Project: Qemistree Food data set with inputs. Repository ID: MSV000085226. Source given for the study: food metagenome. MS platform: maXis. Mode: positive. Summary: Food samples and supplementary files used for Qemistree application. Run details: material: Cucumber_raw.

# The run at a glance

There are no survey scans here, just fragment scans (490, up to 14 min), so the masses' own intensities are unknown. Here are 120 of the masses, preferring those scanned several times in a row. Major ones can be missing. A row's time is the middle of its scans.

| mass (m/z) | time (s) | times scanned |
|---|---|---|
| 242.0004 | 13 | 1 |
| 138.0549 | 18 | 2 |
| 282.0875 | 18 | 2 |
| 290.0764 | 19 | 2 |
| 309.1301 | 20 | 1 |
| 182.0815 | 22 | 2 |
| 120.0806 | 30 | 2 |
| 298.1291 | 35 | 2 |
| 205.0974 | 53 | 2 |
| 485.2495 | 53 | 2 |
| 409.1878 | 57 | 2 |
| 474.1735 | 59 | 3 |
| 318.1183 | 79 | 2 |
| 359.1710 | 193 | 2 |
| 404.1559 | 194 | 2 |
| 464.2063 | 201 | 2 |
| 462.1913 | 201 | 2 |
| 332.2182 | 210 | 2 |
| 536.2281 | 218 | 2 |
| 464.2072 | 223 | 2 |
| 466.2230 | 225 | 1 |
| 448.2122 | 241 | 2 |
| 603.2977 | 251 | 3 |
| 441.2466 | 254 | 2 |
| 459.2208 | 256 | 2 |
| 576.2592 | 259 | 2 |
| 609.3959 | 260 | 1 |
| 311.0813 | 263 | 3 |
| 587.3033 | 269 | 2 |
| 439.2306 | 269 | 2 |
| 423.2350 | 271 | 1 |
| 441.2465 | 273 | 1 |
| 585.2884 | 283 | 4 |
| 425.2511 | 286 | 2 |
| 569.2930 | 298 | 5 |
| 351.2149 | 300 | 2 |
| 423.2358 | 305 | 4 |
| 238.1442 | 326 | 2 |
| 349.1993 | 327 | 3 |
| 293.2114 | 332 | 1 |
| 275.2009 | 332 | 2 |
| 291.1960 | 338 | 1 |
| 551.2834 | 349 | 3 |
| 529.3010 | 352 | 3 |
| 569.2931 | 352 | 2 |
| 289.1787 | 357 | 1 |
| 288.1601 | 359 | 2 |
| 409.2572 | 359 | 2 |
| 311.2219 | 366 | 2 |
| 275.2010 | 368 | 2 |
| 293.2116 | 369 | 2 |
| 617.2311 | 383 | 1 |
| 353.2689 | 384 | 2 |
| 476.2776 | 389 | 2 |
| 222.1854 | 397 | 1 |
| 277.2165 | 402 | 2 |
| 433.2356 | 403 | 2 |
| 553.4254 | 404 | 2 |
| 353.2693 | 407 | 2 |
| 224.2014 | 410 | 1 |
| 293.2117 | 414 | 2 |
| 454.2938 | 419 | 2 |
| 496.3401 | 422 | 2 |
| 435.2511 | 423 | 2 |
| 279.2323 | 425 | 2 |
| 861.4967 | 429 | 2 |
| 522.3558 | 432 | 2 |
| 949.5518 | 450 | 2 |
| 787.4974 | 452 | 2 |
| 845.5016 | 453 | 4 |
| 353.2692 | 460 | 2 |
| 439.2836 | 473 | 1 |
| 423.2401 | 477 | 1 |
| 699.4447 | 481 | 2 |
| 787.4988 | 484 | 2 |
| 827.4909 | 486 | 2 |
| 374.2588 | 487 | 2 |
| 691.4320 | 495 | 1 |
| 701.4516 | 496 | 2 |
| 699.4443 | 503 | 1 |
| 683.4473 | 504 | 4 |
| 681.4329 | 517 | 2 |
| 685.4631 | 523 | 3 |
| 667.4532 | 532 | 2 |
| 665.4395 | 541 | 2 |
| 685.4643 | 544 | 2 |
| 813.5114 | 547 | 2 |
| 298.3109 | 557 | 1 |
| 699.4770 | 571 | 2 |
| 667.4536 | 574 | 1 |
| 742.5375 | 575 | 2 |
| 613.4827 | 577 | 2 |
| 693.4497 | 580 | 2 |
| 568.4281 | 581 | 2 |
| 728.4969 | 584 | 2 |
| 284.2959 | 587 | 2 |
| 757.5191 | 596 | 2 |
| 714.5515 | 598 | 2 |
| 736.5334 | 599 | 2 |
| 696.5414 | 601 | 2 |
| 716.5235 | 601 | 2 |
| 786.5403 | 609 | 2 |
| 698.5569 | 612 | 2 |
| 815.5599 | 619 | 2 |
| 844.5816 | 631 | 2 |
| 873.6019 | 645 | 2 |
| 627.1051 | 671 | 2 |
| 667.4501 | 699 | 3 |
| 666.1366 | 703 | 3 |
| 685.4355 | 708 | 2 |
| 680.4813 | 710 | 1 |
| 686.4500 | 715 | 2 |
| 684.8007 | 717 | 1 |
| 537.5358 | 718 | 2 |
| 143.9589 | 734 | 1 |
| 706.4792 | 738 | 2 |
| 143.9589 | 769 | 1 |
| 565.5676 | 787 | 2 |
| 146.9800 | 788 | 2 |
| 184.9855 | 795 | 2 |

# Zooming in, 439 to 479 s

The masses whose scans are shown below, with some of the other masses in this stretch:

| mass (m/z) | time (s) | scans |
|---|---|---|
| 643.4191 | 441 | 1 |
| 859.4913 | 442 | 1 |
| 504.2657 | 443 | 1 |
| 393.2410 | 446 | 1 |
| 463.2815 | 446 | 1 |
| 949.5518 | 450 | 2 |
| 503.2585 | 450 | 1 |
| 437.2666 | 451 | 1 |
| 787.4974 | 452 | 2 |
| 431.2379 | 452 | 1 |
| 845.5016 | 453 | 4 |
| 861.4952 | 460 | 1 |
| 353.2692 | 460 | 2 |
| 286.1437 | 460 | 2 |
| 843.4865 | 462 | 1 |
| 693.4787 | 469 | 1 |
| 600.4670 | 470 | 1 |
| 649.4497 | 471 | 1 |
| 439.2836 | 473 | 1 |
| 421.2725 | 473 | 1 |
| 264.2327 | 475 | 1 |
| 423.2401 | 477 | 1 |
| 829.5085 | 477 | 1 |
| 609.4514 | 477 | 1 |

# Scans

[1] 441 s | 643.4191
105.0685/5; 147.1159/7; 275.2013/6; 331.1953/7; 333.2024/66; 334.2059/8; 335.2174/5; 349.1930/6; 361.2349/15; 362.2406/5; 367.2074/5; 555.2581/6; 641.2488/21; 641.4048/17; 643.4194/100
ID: Best ion formula, uncertain: C36H60NaO8+. Estimated probability 0.56.
Assigned peaks:
- 147.1159: C11H15+
- 275.2013: C18H27O2+
- 333.2024: C18H30NaO4+
- 335.2174: C18H32NaO4+
- 361.2349: C20H34NaO4+
- 367.2074: C18H32NaO6+
- 643.4194: C36H60NaO8+ (precursor)

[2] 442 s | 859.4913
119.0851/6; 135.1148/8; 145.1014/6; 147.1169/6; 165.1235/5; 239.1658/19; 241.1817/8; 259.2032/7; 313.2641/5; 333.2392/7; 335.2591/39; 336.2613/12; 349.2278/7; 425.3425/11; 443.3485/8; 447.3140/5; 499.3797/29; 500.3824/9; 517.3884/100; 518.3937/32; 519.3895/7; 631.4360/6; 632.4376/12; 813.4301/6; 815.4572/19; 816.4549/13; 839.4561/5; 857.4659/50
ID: Fragments with one fitting formula: 165.1235 C6H17N2O3+, 147.1169 C11H15+, 145.1014 C11H13+, 119.0851 C9H11+. No confident formula. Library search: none.

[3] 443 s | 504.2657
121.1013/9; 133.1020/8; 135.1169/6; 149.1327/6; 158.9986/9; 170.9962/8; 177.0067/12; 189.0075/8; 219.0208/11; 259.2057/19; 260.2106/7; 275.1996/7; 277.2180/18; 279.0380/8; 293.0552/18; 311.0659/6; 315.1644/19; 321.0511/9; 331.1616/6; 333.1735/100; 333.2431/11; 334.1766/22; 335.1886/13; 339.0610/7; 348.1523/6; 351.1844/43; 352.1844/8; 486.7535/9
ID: Fragments with one fitting formula: 149.1327 C11H17+, 135.1169 C10H15+, 133.1020 C10H13+, 121.1013 C9H13+. No confident formula. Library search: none.

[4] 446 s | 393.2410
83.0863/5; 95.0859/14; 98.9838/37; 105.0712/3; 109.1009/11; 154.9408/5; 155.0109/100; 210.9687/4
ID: Ion formula C19H38O6P+; adduct and structure open. Estimated probability 0.99. Class: Glycerophospholipids.
Assigned peaks:
- 83.0863: C6H11+
- 95.0859: C7H11+
- 98.9838: H4O4P+
- 109.1009: C8H13+
- 155.0109: C3H8O5P+

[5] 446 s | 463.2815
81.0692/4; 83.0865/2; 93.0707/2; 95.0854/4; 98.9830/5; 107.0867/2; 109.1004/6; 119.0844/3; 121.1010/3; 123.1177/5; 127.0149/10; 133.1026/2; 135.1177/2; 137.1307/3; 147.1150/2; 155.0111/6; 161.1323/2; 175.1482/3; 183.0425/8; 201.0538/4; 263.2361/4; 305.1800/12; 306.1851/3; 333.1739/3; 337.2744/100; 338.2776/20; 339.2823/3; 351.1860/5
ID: [M+H]+ of C23H43O7P; a weak lead is CCCCCC=CCC=CCCCCCCCC(=O)OCC(O)COP(=O)(O)OCC or something close to it. Estimated probability 0.52. Class: Glycerophospholipids.
Structure candidates for C23H43O7P [M+H]+, most likely first:
- CCCCCC=CCC=CCCCCCCCC(=O)OCC(O)COP(=O)(O)OCC 41%
- CCCCCC=CCC=CCCCCCCCC(=O)OC(CO)COP(=O)(O)OCC (in silico) 5%
- something else 54%
Assigned peaks:
- 95.0854: C7H11+
- 109.1004: C8H13+
- 123.1177: C9H15+
- 127.0149: C2H8O4P+
- 155.0111: C3H8O5P+
- 183.0425: C5H12O5P+
- 263.2361: C18H31O+
- 337.2744: C21H37O3+

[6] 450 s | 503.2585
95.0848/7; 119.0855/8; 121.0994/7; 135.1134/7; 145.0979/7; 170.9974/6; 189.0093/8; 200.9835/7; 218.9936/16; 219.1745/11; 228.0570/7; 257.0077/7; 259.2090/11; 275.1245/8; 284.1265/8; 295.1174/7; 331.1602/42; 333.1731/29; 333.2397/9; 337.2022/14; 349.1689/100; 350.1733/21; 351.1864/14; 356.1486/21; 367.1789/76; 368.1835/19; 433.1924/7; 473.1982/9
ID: Fragments with one fitting formula: 119.0855 C9H11+, 95.0848 C7H11+. Formula candidates: C27H39N2O5S+ 0.20. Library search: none.

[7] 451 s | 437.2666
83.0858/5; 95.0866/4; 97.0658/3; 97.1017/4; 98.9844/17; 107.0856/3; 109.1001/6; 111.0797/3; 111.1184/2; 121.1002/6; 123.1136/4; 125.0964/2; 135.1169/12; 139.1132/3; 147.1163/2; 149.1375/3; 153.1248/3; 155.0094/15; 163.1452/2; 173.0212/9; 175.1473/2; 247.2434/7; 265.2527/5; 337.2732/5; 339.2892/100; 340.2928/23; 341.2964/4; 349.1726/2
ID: [M+H]+ of C21H41O7P. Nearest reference: LPA 18:1; the fit is partial. (lysophosphatidic acid).
Assigned peaks:
- 83.0858: C6H11+
- 97.1017: C7H13+
- 98.9844: H4O4P+
- 107.0856: C8H11+
- 109.1001: C8H13+
- 111.0797: C7H11O+
- 121.1002: C9H13+
- 135.1169: C10H15+
- 155.0094: C3H8O5P+
- 173.0212: C3H10O6P+
- 265.2527: C18H33O+
- 339.2892: C21H39O3+

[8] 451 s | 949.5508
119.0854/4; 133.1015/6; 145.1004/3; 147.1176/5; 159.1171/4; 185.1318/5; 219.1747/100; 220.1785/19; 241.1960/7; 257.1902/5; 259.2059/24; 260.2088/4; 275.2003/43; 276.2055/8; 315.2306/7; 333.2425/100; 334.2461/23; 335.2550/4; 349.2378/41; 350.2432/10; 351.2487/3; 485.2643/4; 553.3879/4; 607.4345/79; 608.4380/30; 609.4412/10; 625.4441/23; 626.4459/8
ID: Neutral losses: C12H20O10 to 625.4441. Fragments with one fitting formula: 133.1015 C10H13+. No confident formula. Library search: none.

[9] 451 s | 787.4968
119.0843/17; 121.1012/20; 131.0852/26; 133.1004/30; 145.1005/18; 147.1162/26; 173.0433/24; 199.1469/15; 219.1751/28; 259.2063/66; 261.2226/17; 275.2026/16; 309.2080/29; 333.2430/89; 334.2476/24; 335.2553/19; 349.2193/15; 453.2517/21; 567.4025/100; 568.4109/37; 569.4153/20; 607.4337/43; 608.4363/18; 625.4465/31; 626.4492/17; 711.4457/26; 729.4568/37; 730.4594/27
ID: Neutral losses: C6H12O6 to 607.4337. Fragments with one fitting formula: 147.1162 C11H15+, 145.1005 C11H13+, 133.1004 C10H13+, 131.0852 C10H11+, 121.1012 C9H13+. No confident formula. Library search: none.

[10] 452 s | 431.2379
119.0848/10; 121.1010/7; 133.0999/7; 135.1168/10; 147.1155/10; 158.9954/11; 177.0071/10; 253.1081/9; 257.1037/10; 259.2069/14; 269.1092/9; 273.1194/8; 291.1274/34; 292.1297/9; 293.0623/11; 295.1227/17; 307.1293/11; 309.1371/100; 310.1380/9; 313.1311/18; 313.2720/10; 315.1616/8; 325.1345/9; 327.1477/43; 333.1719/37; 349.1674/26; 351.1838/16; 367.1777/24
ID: Fragments with one fitting formula: 135.1168 C10H15+, 121.1010 C9H13+, 119.0848 C9H11+. No confident formula. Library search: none.

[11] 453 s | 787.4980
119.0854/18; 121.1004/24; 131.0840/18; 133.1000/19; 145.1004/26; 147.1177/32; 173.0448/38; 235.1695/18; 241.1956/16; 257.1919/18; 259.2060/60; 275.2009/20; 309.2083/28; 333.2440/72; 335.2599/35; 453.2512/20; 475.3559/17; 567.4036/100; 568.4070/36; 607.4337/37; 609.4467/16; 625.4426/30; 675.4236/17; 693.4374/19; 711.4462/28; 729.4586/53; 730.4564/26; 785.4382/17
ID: Neutral losses: C6H10O5 to 625.4426, C6H12O6 to 607.4337. Fragments with one fitting formula: 145.1004 C11H13+, 121.1004 C9H13+, 119.0854 C9H11+. No confident formula. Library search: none.

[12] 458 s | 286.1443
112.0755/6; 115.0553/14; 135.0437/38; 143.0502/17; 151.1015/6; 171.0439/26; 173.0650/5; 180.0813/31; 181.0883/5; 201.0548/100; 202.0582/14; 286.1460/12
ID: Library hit: Piperine; C17H19NO3; [M+H]+; O=C(C=CC=Cc1ccc2c(c1)OCO2)N1CCCCC1. Compound class: Alkaloids and derivatives.
Assigned peaks:
- 112.0755: C6H10NO+ (*C(=O)N1CCCCC1)
- 135.0437: C8H7O2+
- 171.0439: C11H7O2+
- 201.0548: C12H9O3+ (*C(=O)C=CC=Cc1ccc2c(c1)OCO2)
- 286.1460: C17H20NO3+ (precursor)

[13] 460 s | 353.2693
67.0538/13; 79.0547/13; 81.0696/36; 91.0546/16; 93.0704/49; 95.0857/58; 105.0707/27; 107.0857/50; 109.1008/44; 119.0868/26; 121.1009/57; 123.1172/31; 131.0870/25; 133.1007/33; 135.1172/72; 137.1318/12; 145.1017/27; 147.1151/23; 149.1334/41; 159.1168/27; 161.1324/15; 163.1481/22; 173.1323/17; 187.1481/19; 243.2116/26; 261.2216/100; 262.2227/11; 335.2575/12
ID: Lipid MG 18:3 (C21H36O4, [M+H]+); chains and positions are not fixed. Estimated probability 0.92.
Assigned peaks:
- 67.0538: C5H7+
- 79.0547: C6H7+
- 81.0696: C6H9+
- 91.0546: C7H7+
- 93.0704: C7H9+
- 95.0857: C7H11+
- 105.0707: C8H9+
- 107.0857: C8H11+
- 109.1008: C8H13+
- 121.1009: C9H13+
- 123.1172: C9H15+
- 133.1007: C10H13+
- 135.1172: C10H15+
- 137.1318: C10H17+
- 145.1017: C11H13+
- 149.1334: C11H17+
- 159.1168: C12H15+
- 161.1324: C12H17+
- 163.1481: C12H19+
- 173.1323: C13H17+
- 187.1481: C14H19+
- 243.2116: C18H27+
- 261.2216: C18H29O+
- 335.2575: C21H35O3+

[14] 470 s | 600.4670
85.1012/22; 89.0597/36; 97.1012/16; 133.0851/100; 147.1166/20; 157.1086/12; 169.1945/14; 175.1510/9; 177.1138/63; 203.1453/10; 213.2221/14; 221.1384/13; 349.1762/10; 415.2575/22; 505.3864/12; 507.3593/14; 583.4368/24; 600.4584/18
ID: Fragments with one fitting formula: 169.1945 C12H25+, 147.1166 C11H15+, 97.1012 C7H13+, 89.0597 C4H9O2+, 85.1012 C6H13+. Possible markers: 89.0597 (polyethylene glycol unit). No confident formula. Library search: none.

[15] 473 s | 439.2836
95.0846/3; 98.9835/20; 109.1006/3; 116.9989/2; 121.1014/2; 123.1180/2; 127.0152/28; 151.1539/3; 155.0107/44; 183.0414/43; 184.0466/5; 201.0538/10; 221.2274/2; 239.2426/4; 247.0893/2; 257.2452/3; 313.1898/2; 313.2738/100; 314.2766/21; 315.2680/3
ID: [M+H]+ of C21H43O7P; a weak lead is CCCCCCCCCCCCCCCC(=O)OCC(O)COP(=O)(O)OCC or something close to it. Estimated probability 0.69. Class: Glycerophospholipids.
Assigned peaks:
- 98.9835: H4O4P+
- 127.0152: C2H8O4P+
- 155.0107: C3H8O5P+
- 183.0414: C5H12O5P+
- 313.2738: C19H37O3+

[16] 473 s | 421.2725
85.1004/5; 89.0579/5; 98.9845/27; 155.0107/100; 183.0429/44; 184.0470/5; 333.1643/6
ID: Comes out with scan 15, and together they fit one molecule, C21H43O7P, as [M+H]+ there and [M+H-H2O]+ here. So this ion is probably C21H42O6P+.
Assigned peaks:
- 85.1004: C6H13+
- 98.9845: H4O4P+
- 155.0107: C3H8O5P+

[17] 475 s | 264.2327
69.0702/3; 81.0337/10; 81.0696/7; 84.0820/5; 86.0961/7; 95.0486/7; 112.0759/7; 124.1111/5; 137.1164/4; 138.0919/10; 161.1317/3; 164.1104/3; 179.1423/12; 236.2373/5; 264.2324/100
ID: A weak lead: FA 12:2 amide of piperidine, C17H29NO, [M+H]+. Estimated probability 0.72.
Assigned peaks:
- 69.0702: C5H9+
- 81.0337: C5H5O+
- 81.0696: C6H9+
- 86.0961: C5H12N+
- 95.0486: C6H7O+
- 112.0759: C6H10NO+
- 124.1111: C8H14N+
- 138.0919: C8H12NO+
- 161.1317: C12H17+
- 179.1423: C12H19O+
- 236.2373: C16H30N+
- 264.2324: C17H30NO+ (precursor)

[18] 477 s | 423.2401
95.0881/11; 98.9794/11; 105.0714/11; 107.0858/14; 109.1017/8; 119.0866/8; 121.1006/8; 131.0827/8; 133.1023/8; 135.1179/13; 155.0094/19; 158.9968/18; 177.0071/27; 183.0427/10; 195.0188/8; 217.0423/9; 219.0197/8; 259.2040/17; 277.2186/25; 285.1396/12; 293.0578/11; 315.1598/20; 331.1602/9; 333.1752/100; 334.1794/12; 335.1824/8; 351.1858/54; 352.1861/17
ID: Fragments with one fitting formula: 121.1006 C9H13+, 109.1017 C8H13+, 107.0858 C8H11+. No confident formula. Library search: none.

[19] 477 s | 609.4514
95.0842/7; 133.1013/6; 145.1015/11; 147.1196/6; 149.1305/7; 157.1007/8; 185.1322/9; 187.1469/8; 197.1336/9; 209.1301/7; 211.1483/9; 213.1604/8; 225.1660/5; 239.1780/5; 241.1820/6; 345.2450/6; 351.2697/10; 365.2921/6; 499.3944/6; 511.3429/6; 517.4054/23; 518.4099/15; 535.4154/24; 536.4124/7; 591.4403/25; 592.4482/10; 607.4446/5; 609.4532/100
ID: Best ion formula, uncertain: C39H61O5+. Estimated probability 0.80.
Assigned peaks:
- 133.1013: C10H13+
- 145.1015: C11H13+
- 157.1007: C12H13+
- 185.1322: C14H17+
- 211.1483: C16H19+
- 239.1780: C18H23+
- 351.2697: C25H35O+
- 499.3944: C36H51O+
- 511.3429: C32H47O5+
- 517.4054: C36H53O2+
- 518.4099: C36H54O2+•
- 535.4154: C36H55O3+
- 591.4403: C39H59O4+
- 592.4482: C39H60O4+•
- 609.4532: C39H61O5+ (precursor)

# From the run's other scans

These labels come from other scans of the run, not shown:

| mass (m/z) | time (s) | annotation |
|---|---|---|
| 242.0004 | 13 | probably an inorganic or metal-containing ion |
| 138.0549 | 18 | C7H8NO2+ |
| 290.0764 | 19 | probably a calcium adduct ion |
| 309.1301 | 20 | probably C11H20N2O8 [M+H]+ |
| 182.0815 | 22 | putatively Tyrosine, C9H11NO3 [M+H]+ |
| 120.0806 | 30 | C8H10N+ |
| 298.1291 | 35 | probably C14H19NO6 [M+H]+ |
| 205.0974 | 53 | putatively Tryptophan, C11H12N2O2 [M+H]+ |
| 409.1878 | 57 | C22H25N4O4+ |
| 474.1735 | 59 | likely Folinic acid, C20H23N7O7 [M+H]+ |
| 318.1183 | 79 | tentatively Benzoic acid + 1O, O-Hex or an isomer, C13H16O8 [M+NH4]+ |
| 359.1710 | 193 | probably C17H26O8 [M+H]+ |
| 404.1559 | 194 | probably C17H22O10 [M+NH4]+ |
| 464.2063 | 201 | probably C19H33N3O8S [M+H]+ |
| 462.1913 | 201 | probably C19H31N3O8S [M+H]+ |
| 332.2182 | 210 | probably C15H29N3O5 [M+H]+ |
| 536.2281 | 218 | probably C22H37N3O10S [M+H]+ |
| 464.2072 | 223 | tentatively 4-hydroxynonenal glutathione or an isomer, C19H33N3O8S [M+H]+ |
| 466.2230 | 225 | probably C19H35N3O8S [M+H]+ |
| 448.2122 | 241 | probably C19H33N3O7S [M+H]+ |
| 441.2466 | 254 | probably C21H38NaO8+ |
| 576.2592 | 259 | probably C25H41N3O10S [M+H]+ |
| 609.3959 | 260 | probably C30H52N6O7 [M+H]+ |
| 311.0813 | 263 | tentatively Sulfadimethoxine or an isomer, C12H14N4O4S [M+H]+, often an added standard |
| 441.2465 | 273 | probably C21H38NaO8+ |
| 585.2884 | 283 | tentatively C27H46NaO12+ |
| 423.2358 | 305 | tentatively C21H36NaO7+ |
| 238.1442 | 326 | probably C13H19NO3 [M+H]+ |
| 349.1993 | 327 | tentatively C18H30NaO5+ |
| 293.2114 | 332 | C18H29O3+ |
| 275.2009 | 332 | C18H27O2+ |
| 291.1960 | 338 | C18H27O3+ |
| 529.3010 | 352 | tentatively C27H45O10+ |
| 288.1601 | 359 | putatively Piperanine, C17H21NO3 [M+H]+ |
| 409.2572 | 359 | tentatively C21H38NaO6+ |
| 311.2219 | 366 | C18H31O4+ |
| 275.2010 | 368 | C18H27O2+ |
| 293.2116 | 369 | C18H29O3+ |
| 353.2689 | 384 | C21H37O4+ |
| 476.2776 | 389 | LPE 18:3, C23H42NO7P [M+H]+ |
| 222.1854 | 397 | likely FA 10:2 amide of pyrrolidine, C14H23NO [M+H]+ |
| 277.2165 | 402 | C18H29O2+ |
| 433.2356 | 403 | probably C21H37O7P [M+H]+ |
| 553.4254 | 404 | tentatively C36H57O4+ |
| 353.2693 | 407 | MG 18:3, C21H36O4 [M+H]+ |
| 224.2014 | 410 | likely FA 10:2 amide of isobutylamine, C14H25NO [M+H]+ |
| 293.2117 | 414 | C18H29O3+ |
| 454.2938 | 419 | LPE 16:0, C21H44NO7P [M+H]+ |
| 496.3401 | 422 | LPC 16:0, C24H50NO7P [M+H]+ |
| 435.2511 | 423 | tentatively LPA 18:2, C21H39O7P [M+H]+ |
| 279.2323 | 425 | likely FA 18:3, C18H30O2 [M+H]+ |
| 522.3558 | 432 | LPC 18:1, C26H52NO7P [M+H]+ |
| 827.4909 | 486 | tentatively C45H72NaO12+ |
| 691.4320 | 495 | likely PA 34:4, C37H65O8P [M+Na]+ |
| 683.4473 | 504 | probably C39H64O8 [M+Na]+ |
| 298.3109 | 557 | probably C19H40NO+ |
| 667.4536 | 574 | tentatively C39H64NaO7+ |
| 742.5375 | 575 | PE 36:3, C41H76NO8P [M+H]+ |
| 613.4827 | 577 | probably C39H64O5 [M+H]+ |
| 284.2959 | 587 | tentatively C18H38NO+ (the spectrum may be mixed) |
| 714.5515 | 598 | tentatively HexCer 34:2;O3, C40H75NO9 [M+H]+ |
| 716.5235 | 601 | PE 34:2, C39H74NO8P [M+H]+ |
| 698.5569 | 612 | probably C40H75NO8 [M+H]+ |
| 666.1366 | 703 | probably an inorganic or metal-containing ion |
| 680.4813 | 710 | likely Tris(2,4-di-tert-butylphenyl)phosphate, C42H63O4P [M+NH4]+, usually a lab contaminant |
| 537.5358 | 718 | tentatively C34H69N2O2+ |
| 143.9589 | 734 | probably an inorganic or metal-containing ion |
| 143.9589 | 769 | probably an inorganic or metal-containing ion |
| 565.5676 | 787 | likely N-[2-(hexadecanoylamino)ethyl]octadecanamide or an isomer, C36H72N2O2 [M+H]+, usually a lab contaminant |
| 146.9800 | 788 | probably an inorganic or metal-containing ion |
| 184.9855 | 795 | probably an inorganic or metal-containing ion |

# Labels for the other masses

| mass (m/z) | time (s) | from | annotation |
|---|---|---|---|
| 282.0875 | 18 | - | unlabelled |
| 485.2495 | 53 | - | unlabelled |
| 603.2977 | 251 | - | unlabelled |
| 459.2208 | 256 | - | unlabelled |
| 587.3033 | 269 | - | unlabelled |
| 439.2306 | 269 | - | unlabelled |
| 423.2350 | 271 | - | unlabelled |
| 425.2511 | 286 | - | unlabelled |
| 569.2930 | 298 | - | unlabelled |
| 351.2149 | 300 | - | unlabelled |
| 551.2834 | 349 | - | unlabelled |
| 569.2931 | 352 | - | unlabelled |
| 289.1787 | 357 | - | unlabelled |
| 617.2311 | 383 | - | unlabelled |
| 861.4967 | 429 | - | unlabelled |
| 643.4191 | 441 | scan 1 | tentatively C36H60NaO8+ |
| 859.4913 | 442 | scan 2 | unlabelled |
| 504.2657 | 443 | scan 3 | unlabelled |
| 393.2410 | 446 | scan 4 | C19H38O6P+ |
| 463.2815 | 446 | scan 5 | tentatively CCCCCC=CCC=CCCCCCCCC(=O)OCC(O)COP(=O)(O)OCC or an isomer, C23H43O7P [M+H]+ |
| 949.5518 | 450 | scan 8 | unlabelled |
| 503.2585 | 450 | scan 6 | unlabelled |
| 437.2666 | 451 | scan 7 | tentatively LPA 18:1 or an isomer, C21H41O7P [M+H]+ |
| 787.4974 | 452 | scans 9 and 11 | unlabelled |
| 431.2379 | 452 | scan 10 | unlabelled |
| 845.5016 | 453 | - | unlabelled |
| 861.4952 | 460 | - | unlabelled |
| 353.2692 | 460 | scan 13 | MG 18:3, C21H36O4 [M+H]+ |
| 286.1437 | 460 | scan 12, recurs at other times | putatively Piperine, C17H19NO3 [M+H]+ (perhaps background, or a peak's tail) |
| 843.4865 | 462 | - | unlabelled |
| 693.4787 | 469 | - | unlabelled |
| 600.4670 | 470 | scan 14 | unlabelled |
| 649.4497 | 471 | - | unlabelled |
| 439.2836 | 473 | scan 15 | tentatively CCCCCCCCCCCCCCCC(=O)OCC(O)COP(=O)(O)OCC or an isomer, C21H43O7P [M+H]+ |
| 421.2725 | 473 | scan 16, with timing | probably [M+H-H2O]+ of the molecule that gives 439.2836 (tentatively CCCCCCCCCCCCCCCC(=O)OCC(O)COP(=O)(O)OCC or an isomer) |
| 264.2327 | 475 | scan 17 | tentatively FA 12:2 amide of piperidine, C17H29NO [M+H]+ |
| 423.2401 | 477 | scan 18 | unlabelled |
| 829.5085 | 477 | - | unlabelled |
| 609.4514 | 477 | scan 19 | tentatively C39H61O5+ |
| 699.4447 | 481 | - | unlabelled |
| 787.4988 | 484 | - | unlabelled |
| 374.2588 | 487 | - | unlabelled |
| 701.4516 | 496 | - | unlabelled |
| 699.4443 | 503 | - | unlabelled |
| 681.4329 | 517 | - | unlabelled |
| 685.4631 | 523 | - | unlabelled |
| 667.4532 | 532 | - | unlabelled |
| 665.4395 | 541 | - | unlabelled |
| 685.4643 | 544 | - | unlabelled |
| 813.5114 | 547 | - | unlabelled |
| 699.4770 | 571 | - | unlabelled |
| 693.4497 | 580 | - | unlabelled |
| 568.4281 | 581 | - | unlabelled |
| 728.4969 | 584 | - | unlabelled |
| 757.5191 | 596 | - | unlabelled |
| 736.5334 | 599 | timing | probably [M+Na]+ of the molecule that gives 714.5515 (tentatively HexCer 34:2;O3) |
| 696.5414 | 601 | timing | probably [M+H-H2O]+ of the molecule that gives 714.5515 (tentatively HexCer 34:2;O3) |
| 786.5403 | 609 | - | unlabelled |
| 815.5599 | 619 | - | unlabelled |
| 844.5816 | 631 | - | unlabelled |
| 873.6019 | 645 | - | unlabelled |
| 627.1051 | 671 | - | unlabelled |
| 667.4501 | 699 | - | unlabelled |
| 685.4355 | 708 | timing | probably [M+Na]+ of the molecule that gives 680.4813 (likely Tris(2,4-di-tert-butylphenyl)phosphate), usually a lab contaminant |
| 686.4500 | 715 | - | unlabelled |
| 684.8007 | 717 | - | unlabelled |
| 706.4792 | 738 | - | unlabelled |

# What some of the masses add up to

- At 473 s, 2 masses probably come from one molecule, tentatively CCCCCCCCCCCCCCCC(=O)OCC(O)COP(=O)(O)OCC or an isomer (C21H43O7P): 439.2836 [M+H]+ and 421.2725 [M+H-H2O]+.
- At 598 s, 3 masses probably come from one molecule, tentatively HexCer 34:2;O3 (C40H75NO9): 714.5515 [M+H]+, 736.5334 [M+Na]+ and 696.5414 [M+H-H2O]+.
- At 710 s, 2 masses probably come from one molecule, likely Tris(2,4-di-tert-butylphenyl)phosphate (C42H63O4P), usually a lab contaminant: 680.4813 [M+NH4]+ and 685.4355 [M+Na]+.